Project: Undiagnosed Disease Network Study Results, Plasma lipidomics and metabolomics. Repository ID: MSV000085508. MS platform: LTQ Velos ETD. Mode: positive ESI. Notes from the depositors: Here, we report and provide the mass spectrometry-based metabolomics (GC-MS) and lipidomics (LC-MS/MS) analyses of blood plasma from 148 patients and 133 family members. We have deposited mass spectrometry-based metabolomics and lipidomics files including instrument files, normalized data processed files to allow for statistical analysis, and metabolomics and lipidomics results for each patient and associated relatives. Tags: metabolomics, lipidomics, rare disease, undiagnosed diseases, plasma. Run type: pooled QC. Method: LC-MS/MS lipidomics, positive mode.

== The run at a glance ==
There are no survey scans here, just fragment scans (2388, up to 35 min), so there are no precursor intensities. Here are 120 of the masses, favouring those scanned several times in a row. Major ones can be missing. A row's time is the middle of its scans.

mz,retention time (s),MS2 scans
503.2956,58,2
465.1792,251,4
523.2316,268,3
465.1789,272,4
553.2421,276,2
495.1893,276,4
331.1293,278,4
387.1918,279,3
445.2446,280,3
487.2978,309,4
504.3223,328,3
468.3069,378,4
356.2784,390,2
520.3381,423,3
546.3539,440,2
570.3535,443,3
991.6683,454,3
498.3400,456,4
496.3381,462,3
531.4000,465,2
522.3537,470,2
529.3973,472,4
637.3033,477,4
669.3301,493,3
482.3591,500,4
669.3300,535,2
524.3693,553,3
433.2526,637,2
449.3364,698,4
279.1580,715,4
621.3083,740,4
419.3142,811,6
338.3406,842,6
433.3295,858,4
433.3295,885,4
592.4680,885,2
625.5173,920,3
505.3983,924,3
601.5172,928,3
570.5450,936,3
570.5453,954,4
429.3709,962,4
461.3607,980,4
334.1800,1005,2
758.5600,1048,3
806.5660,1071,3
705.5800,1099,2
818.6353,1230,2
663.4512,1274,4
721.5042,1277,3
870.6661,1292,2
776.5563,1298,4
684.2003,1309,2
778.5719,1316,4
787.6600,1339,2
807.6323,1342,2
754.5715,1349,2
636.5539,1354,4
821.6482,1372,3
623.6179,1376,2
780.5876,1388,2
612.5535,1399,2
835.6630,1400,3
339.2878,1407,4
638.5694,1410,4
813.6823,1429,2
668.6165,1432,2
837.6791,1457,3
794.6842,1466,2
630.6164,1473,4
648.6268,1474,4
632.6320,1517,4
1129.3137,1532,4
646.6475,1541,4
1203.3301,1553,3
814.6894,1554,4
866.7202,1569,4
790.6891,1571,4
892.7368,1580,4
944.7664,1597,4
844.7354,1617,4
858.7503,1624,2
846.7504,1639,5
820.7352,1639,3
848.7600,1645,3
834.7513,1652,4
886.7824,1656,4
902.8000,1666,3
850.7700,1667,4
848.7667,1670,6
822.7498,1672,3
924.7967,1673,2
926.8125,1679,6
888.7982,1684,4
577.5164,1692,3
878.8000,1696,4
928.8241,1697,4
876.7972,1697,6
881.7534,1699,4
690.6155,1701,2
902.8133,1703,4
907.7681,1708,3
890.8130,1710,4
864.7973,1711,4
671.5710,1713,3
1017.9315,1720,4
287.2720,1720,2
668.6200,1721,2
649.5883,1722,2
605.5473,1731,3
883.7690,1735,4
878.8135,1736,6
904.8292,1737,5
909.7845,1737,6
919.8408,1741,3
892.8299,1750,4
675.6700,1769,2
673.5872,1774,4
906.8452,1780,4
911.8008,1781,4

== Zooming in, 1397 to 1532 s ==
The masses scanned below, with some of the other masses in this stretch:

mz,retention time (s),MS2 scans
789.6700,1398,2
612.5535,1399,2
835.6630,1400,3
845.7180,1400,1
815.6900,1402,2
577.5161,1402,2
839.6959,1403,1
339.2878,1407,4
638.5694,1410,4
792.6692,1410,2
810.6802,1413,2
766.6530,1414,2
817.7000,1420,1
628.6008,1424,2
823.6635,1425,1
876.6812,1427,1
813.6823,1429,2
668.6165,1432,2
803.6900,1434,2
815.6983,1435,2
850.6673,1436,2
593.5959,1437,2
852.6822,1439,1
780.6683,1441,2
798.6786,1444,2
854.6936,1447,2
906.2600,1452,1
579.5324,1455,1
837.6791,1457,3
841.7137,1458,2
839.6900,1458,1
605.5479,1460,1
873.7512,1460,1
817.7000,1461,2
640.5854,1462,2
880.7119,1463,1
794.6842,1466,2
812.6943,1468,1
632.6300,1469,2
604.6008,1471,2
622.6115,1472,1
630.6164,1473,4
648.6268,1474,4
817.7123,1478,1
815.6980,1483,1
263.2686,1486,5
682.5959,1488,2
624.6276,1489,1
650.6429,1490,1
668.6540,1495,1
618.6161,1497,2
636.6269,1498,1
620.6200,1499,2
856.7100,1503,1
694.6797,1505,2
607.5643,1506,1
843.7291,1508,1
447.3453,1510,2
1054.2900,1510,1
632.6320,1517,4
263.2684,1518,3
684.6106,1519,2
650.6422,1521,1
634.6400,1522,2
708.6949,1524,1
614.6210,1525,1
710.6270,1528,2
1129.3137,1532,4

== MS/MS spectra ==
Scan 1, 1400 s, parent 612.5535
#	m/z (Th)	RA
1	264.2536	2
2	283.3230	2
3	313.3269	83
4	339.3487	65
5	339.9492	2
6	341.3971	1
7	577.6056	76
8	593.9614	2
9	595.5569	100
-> Ion formula C37H74NO5+; adduct and structure open. A better scan would help confirm this.

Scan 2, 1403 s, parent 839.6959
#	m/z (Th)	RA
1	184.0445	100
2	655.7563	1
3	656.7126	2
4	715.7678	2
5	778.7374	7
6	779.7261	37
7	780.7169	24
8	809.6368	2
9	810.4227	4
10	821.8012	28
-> Tentative composition C49H96N2O6P+. A better scan would help confirm this.

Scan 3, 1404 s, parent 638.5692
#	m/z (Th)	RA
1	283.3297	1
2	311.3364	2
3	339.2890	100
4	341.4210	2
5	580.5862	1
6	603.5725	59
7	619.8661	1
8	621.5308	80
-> C39H76NO5+; most likely C39H72O5 as [M+NH4]+. No structure assigned.

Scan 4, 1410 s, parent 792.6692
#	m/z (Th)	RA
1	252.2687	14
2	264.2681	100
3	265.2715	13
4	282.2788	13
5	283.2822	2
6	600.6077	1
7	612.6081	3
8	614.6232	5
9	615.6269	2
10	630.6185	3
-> Probably HexCer 42:2;O2, C48H91NO8, as [M+H-H2O]+. Confidence 0.81.
Peak assignments: 252.2687 C17H34N+; 264.2681 C18H34N+; 282.2788 C18H36NO+; 614.6232 C42H80NO+ (loss of C6H10O6)

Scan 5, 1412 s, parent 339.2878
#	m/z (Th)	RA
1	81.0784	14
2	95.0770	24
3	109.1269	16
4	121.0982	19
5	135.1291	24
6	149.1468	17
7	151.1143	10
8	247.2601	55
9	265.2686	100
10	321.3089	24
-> Ion formula C21H39O3+; adduct and structure open. A better scan would help confirm this.

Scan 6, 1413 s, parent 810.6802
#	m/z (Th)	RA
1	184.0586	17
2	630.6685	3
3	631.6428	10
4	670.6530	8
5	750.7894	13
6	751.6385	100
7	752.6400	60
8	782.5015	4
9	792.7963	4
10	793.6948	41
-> Tentative composition C48H92NO8+. A better scan would help confirm this.

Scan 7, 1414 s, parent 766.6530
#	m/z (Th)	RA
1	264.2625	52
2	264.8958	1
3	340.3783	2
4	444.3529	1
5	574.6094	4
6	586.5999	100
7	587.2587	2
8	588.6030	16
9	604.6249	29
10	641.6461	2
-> Ion formula C46H88NO7+; adduct and structure open. A better scan would help confirm this.

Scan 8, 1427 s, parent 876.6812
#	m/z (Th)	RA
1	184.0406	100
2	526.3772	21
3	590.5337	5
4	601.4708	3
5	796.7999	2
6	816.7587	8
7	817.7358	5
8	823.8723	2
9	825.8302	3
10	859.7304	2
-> Tentative composition C52H95NO7P+. A better scan would help confirm this.

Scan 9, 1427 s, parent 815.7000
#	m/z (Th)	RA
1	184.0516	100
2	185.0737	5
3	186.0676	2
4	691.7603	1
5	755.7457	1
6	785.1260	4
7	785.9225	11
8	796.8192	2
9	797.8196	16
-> A weak lead: SM 42:1;O2, C47H95N2O6P, [M+H]+. Confidence 0.57.

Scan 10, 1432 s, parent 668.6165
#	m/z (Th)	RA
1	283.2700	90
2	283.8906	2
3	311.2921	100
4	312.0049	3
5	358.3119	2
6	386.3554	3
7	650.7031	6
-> Tentative composition C41H82NO5+.

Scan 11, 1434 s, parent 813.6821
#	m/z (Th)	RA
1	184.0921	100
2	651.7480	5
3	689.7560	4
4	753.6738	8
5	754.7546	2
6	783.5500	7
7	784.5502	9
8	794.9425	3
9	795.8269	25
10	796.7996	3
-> Ion formula C47H94N2O6P+; adduct and structure open. A better scan would help confirm this. Some main peaks are unassigned, so the spectrum may be mixed.

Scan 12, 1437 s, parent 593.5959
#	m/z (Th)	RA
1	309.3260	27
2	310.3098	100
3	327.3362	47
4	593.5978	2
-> Likely CCCCCCCCCCCCCCCCCC(=O)NCCNC(=O)CCCCCCCCCCCCCCCCC or a close isomer (C38H76N2O2, [M+H]+). Confidence 0.75. Class: Fatty Acyls.
Peak assignments: 309.3260 C20H41N2+; 310.3098 C20H40NO+; 327.3362 C20H43N2O+; 593.5978 C38H77N2O2+ (precursor)

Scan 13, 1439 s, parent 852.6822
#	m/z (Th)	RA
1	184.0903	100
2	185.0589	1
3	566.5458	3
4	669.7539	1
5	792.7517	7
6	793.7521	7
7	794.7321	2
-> Tentative composition C50H95NO7P+. A better scan would help confirm this.

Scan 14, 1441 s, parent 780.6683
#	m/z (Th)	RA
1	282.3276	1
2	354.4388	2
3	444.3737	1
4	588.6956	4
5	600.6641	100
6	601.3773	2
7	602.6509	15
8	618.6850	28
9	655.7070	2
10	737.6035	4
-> Tentative composition C47H90NO7+.

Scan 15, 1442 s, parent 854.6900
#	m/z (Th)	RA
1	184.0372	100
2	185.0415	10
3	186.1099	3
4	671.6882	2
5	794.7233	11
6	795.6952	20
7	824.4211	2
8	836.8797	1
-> A weak lead: PC O-42:4, C50H94NO7P, [M+H]+. The selected precursor is its M+2 isotope peak. Confidence 0.53.

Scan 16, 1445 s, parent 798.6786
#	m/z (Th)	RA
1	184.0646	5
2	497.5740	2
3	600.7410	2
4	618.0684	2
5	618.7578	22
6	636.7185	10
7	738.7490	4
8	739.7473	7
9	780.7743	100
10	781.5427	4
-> Ion formula C47H92NO8+; adduct and structure open. A better scan would help confirm this. Some main peaks are unassigned, so the spectrum may be mixed.

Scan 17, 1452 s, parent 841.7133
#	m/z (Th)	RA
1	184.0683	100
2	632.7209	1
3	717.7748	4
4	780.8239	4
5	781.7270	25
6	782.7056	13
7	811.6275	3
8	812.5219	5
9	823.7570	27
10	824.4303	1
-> Tentative composition C49H98N2O6P+.

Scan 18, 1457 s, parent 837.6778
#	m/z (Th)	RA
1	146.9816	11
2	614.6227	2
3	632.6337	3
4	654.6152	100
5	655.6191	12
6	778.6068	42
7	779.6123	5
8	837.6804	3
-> Probably SM 42:1;O2, C47H95N2O6P, as [M+Na]+. Confidence 0.82.
Peak assignments: 146.9816 C2H5NaO4P+; 778.6068 C44H86NNaO6P+ (loss of C3H9N); 837.6804 C47H95N2NaO6P+ (precursor)

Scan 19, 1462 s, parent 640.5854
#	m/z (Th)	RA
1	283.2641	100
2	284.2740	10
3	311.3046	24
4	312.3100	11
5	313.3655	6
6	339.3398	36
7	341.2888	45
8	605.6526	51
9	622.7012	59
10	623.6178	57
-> Tentative composition C39H78NO5+. Some main peaks are unassigned, so the spectrum may be mixed.

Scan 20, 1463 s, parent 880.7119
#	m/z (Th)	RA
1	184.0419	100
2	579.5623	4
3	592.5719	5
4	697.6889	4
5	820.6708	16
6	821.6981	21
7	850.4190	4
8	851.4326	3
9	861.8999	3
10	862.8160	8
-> Tentative composition C52H99NO7P+. A better scan would help confirm this.

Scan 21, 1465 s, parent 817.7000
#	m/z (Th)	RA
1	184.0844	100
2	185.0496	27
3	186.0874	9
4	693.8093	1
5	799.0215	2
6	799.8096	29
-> A weak lead: SM 42:1;O2, C47H95N2O6P, [M+H]+. The selected precursor is its M+2 isotope peak. Confidence 0.56.

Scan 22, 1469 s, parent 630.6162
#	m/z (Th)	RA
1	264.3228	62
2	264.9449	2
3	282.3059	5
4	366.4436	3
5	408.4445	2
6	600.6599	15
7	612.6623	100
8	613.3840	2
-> Ion formula C42H80NO2+; adduct and structure open. A better scan would help confirm this. Some main peaks are unassigned, so the spectrum may be mixed.

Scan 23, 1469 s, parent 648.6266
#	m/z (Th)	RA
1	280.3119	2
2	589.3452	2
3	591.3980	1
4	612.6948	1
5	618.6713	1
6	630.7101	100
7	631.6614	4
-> Tentative composition C42H82NO3+. Another ion of the same compound would help confirm this. Some main peaks are unassigned, so the spectrum may be mixed.

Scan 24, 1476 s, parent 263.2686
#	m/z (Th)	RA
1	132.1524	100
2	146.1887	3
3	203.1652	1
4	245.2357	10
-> Tentative composition C14H35N2O2+. A better scan would help confirm this. Some main peaks are unassigned, so the spectrum may be mixed.

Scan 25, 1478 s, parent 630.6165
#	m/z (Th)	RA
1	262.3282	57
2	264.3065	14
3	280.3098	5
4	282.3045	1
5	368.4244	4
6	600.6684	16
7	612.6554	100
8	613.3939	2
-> Ion formula C42H80NO2+; adduct and structure open. A better scan would help confirm this. Some main peaks are unassigned, so the spectrum may be mixed.

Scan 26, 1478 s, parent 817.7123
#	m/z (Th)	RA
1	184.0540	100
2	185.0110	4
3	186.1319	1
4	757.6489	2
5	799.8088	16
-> Ion formula C47H98N2O6P+; adduct and structure open. A better scan would help confirm this. Some main peaks are unassigned, so the spectrum may be mixed.

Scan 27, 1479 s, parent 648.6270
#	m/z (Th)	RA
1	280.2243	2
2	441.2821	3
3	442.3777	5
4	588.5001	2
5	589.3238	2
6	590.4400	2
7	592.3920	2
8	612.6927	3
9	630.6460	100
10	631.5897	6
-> Tentative composition C42H82NO3+.

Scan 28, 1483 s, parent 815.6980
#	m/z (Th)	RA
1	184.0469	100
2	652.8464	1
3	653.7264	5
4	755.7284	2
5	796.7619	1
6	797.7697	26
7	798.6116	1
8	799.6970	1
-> Tentative composition C47H96N2O6P+.

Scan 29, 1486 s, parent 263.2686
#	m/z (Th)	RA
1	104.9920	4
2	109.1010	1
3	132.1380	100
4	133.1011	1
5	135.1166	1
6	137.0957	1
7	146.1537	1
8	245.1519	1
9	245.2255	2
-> Tentative composition C14H35N2O2+. Confidence 0.74.
Peak assignments: 132.1380 C7H18NO+ (loss of C7H17NO)

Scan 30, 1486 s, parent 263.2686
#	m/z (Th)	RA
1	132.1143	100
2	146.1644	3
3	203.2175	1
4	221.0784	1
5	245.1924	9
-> Tentative composition C14H35N2O2+. A better scan would help confirm this. Confidence 0.73.

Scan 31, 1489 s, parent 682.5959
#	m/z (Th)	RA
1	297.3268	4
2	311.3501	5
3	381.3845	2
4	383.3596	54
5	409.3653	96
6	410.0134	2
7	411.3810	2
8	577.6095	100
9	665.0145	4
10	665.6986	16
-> Ion formula C41H80NO6+; adduct and structure open. A better scan would help confirm this.

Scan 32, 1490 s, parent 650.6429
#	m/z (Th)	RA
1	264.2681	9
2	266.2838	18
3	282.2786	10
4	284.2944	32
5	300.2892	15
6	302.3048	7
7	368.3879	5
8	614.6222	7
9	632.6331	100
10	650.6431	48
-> A weak lead: Cer 42:1;O2, C42H83NO3, [M+H]+. Confidence 0.66.
Peak assignments: 264.2681 C18H34N+; 266.2838 C18H36N+; 282.2786 C18H36NO+; 284.2944 C18H38NO+; 300.2892 C18H38NO2+; 302.3048 C18H40NO2+; 368.3879 C24H50NO+; 614.6222 C42H80NO+ (loss of 2 H2O); 632.6331 C42H82NO2+ (loss of H2O); 650.6431 C42H84NO3+ (precursor)

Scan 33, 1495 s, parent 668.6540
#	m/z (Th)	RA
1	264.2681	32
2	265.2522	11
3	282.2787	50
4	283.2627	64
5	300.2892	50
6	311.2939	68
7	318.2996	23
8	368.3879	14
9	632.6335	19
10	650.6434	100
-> Probably Cer 42:0;O3, C42H85NO4, as [M+H]+. Confidence 0.75.
Peak assignments: 264.2681 C18H34N+; 265.2522 C18H33O+; 282.2787 C18H36NO+; 283.2627 C18H35O2+; 300.2892 C18H38NO2+; 311.2939 C20H39O2+; 318.2996 C18H40NO3+; 368.3879 C24H50NO+; 632.6335 C42H82NO2+ (loss of 2 H2O); 650.6434 C42H84NO3+ (loss of H2O)

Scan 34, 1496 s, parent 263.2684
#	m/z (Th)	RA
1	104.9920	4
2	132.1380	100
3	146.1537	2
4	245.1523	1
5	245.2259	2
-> Tentative composition C14H35N2O2+. Confidence 0.74.
Peak assignments: 132.1380 C7H18NO+ (loss of C7H17NO)

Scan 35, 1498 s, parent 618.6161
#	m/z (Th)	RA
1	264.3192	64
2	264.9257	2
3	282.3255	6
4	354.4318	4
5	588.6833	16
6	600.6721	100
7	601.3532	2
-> Ion formula C41H80NO2+; adduct and structure open. A better scan would help confirm this. Some main peaks are unassigned, so the spectrum may be mixed.

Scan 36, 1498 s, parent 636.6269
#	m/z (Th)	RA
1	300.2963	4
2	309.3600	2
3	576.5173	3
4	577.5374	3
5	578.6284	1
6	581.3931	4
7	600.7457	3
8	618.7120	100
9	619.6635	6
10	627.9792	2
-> Tentative composition C41H82NO3+. A better scan would help confirm this. Some main peaks are unassigned, so the spectrum may be mixed.

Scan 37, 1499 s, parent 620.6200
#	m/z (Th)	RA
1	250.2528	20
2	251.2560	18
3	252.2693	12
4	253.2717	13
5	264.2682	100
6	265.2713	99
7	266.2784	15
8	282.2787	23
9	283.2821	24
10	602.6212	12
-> Tentative composition C41H80NO2+. The selected precursor is its M+2 isotope peak.

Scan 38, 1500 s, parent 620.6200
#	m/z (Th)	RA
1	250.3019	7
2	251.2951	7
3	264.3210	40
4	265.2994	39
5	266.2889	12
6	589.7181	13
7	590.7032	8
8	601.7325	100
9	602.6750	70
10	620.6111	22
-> Reads as inorganic or metal-containing ion. A better scan would help confirm this. Confidence 0.78.

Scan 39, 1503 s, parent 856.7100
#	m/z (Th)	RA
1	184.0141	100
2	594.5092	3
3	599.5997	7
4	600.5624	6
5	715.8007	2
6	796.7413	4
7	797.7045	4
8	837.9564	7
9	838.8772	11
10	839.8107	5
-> Tentative composition C50H99NO7P+. A better scan would help confirm this.

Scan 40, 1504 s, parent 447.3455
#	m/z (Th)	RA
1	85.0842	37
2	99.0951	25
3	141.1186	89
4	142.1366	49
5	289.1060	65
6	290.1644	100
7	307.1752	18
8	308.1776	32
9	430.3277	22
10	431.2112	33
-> Tentative composition C28H47O4+. A better scan would help confirm this. Some main peaks are unassigned, so the spectrum may be mixed.

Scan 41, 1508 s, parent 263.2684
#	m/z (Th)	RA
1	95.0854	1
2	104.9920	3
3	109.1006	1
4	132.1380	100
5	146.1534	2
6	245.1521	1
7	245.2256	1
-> Tentative composition C14H35N2O2+. Confidence 0.74.
Peak assignments: 132.1380 C7H18NO+ (loss of C7H17NO)

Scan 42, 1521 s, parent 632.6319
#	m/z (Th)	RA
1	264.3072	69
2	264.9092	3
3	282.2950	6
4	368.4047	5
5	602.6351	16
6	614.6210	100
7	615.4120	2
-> A weak lead: Cer 42:1;O2, C42H83NO3, [M+H-H2O]+. A better scan would help confirm this. Confidence 0.66.
Peak assignments: 614.6210 C42H80NO+ (loss of H2O)

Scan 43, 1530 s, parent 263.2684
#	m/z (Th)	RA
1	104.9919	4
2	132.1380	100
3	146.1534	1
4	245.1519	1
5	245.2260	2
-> Tentative composition C14H35N2O2+. Confidence 0.74.
Peak assignments: 132.1380 C7H18NO+ (loss of C7H17NO)

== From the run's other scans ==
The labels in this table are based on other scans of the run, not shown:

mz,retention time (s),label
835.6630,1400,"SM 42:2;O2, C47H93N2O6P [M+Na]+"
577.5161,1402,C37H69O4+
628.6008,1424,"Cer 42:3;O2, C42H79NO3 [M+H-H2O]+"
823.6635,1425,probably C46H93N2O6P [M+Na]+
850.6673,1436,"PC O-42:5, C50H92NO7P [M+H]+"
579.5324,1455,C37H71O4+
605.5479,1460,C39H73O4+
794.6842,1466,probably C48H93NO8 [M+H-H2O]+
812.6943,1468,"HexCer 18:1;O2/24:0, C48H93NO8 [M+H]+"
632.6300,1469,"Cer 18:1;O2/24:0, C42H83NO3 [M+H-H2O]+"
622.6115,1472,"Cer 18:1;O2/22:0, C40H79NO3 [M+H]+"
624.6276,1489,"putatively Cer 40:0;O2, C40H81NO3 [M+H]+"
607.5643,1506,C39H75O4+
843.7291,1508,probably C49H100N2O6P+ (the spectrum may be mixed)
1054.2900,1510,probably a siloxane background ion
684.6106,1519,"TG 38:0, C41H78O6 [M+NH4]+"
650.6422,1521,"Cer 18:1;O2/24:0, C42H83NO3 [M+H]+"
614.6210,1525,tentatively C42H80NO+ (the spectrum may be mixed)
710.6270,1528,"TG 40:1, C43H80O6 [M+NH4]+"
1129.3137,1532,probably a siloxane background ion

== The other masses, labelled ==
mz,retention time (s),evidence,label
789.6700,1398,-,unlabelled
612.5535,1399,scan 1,probably C37H74NO5+
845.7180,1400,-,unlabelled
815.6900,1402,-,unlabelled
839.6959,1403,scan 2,tentatively C49H96N2O6P+
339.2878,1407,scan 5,probably C21H39O3+
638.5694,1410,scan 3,probably C39H72O5 [M+NH4]+
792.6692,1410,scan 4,"likely HexCer 42:2;O2, C48H91NO8 [M+H-H2O]+"
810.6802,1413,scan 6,tentatively C48H92NO8+
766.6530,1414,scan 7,probably C46H88NO7+
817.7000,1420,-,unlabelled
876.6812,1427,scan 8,tentatively C52H95NO7P+
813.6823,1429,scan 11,probably C47H94N2O6P+ (the spectrum may be mixed)
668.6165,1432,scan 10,tentatively C41H82NO5+
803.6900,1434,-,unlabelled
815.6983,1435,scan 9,"tentatively SM 42:1;O2, C47H95N2O6P [M+H]+"
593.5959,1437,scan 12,"likely CCCCCCCCCCCCCCCCCC(=O)NCCNC(=O)CCCCCCCCCCCCCCCCC or an isomer, C38H76N2O2 [M+H]+, usually a lab contaminant"
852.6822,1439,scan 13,tentatively C50H95NO7P+
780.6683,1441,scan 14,tentatively C47H90NO7+
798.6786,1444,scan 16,probably C47H92NO8+ (the spectrum may be mixed)
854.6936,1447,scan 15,perhaps an isotope peak of C50H95NO7P+
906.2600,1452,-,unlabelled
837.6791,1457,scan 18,"likely SM 42:1;O2, C47H95N2O6P [M+Na]+"
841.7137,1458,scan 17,tentatively C49H98N2O6P+
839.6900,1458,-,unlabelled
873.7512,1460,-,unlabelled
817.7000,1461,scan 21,perhaps an isotope peak of C47H96N2O6P+
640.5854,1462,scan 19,tentatively C39H78NO5+ (the spectrum may be mixed)
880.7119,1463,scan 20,tentatively C52H99NO7P+
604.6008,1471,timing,probably [M+H-H2O]+ of the molecule that gives 622.6115 (Cer 18:1;O2/22:0)
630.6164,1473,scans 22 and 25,probably C42H80NO2+ (the spectrum may be mixed)
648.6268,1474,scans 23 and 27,tentatively C42H82NO3+ (the spectrum may be mixed)
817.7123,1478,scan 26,probably C47H98N2O6P+ (the spectrum may be mixed)
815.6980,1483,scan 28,tentatively C47H96N2O6P+
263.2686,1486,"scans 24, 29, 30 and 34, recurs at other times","tentatively C14H35N2O2+ (the spectrum may be mixed) (perhaps background, or a peak's tail)"
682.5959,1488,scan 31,probably C41H80NO6+
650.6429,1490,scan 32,"tentatively Cer 42:1;O2, C42H83NO3 [M+H]+"
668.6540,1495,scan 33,"likely Cer 42:0;O3, C42H85NO4 [M+H]+"
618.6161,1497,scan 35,probably C41H80NO2+ (the spectrum may be mixed)
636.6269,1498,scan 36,tentatively C41H82NO3+ (the spectrum may be mixed)
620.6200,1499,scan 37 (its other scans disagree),perhaps an isotope peak of C41H80NO2+
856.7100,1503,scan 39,tentatively C50H99NO7P+
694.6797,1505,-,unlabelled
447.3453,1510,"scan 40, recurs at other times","tentatively C28H47O4+ (the spectrum may be mixed) (perhaps background, or a peak's tail)"
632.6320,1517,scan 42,"tentatively Cer 42:1;O2, C42H83NO3 [M+H-H2O]+"
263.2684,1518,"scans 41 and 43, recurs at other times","tentatively C14H35N2O2+ (perhaps background, or a peak's tail)"
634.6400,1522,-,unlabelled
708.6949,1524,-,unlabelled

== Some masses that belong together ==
- At 1472 s, 2 masses probably come from one molecule, Cer 18:1;O2/22:0 (C40H79NO3): 622.6115 [M+H]+ and 604.6008 [M+H-H2O]+.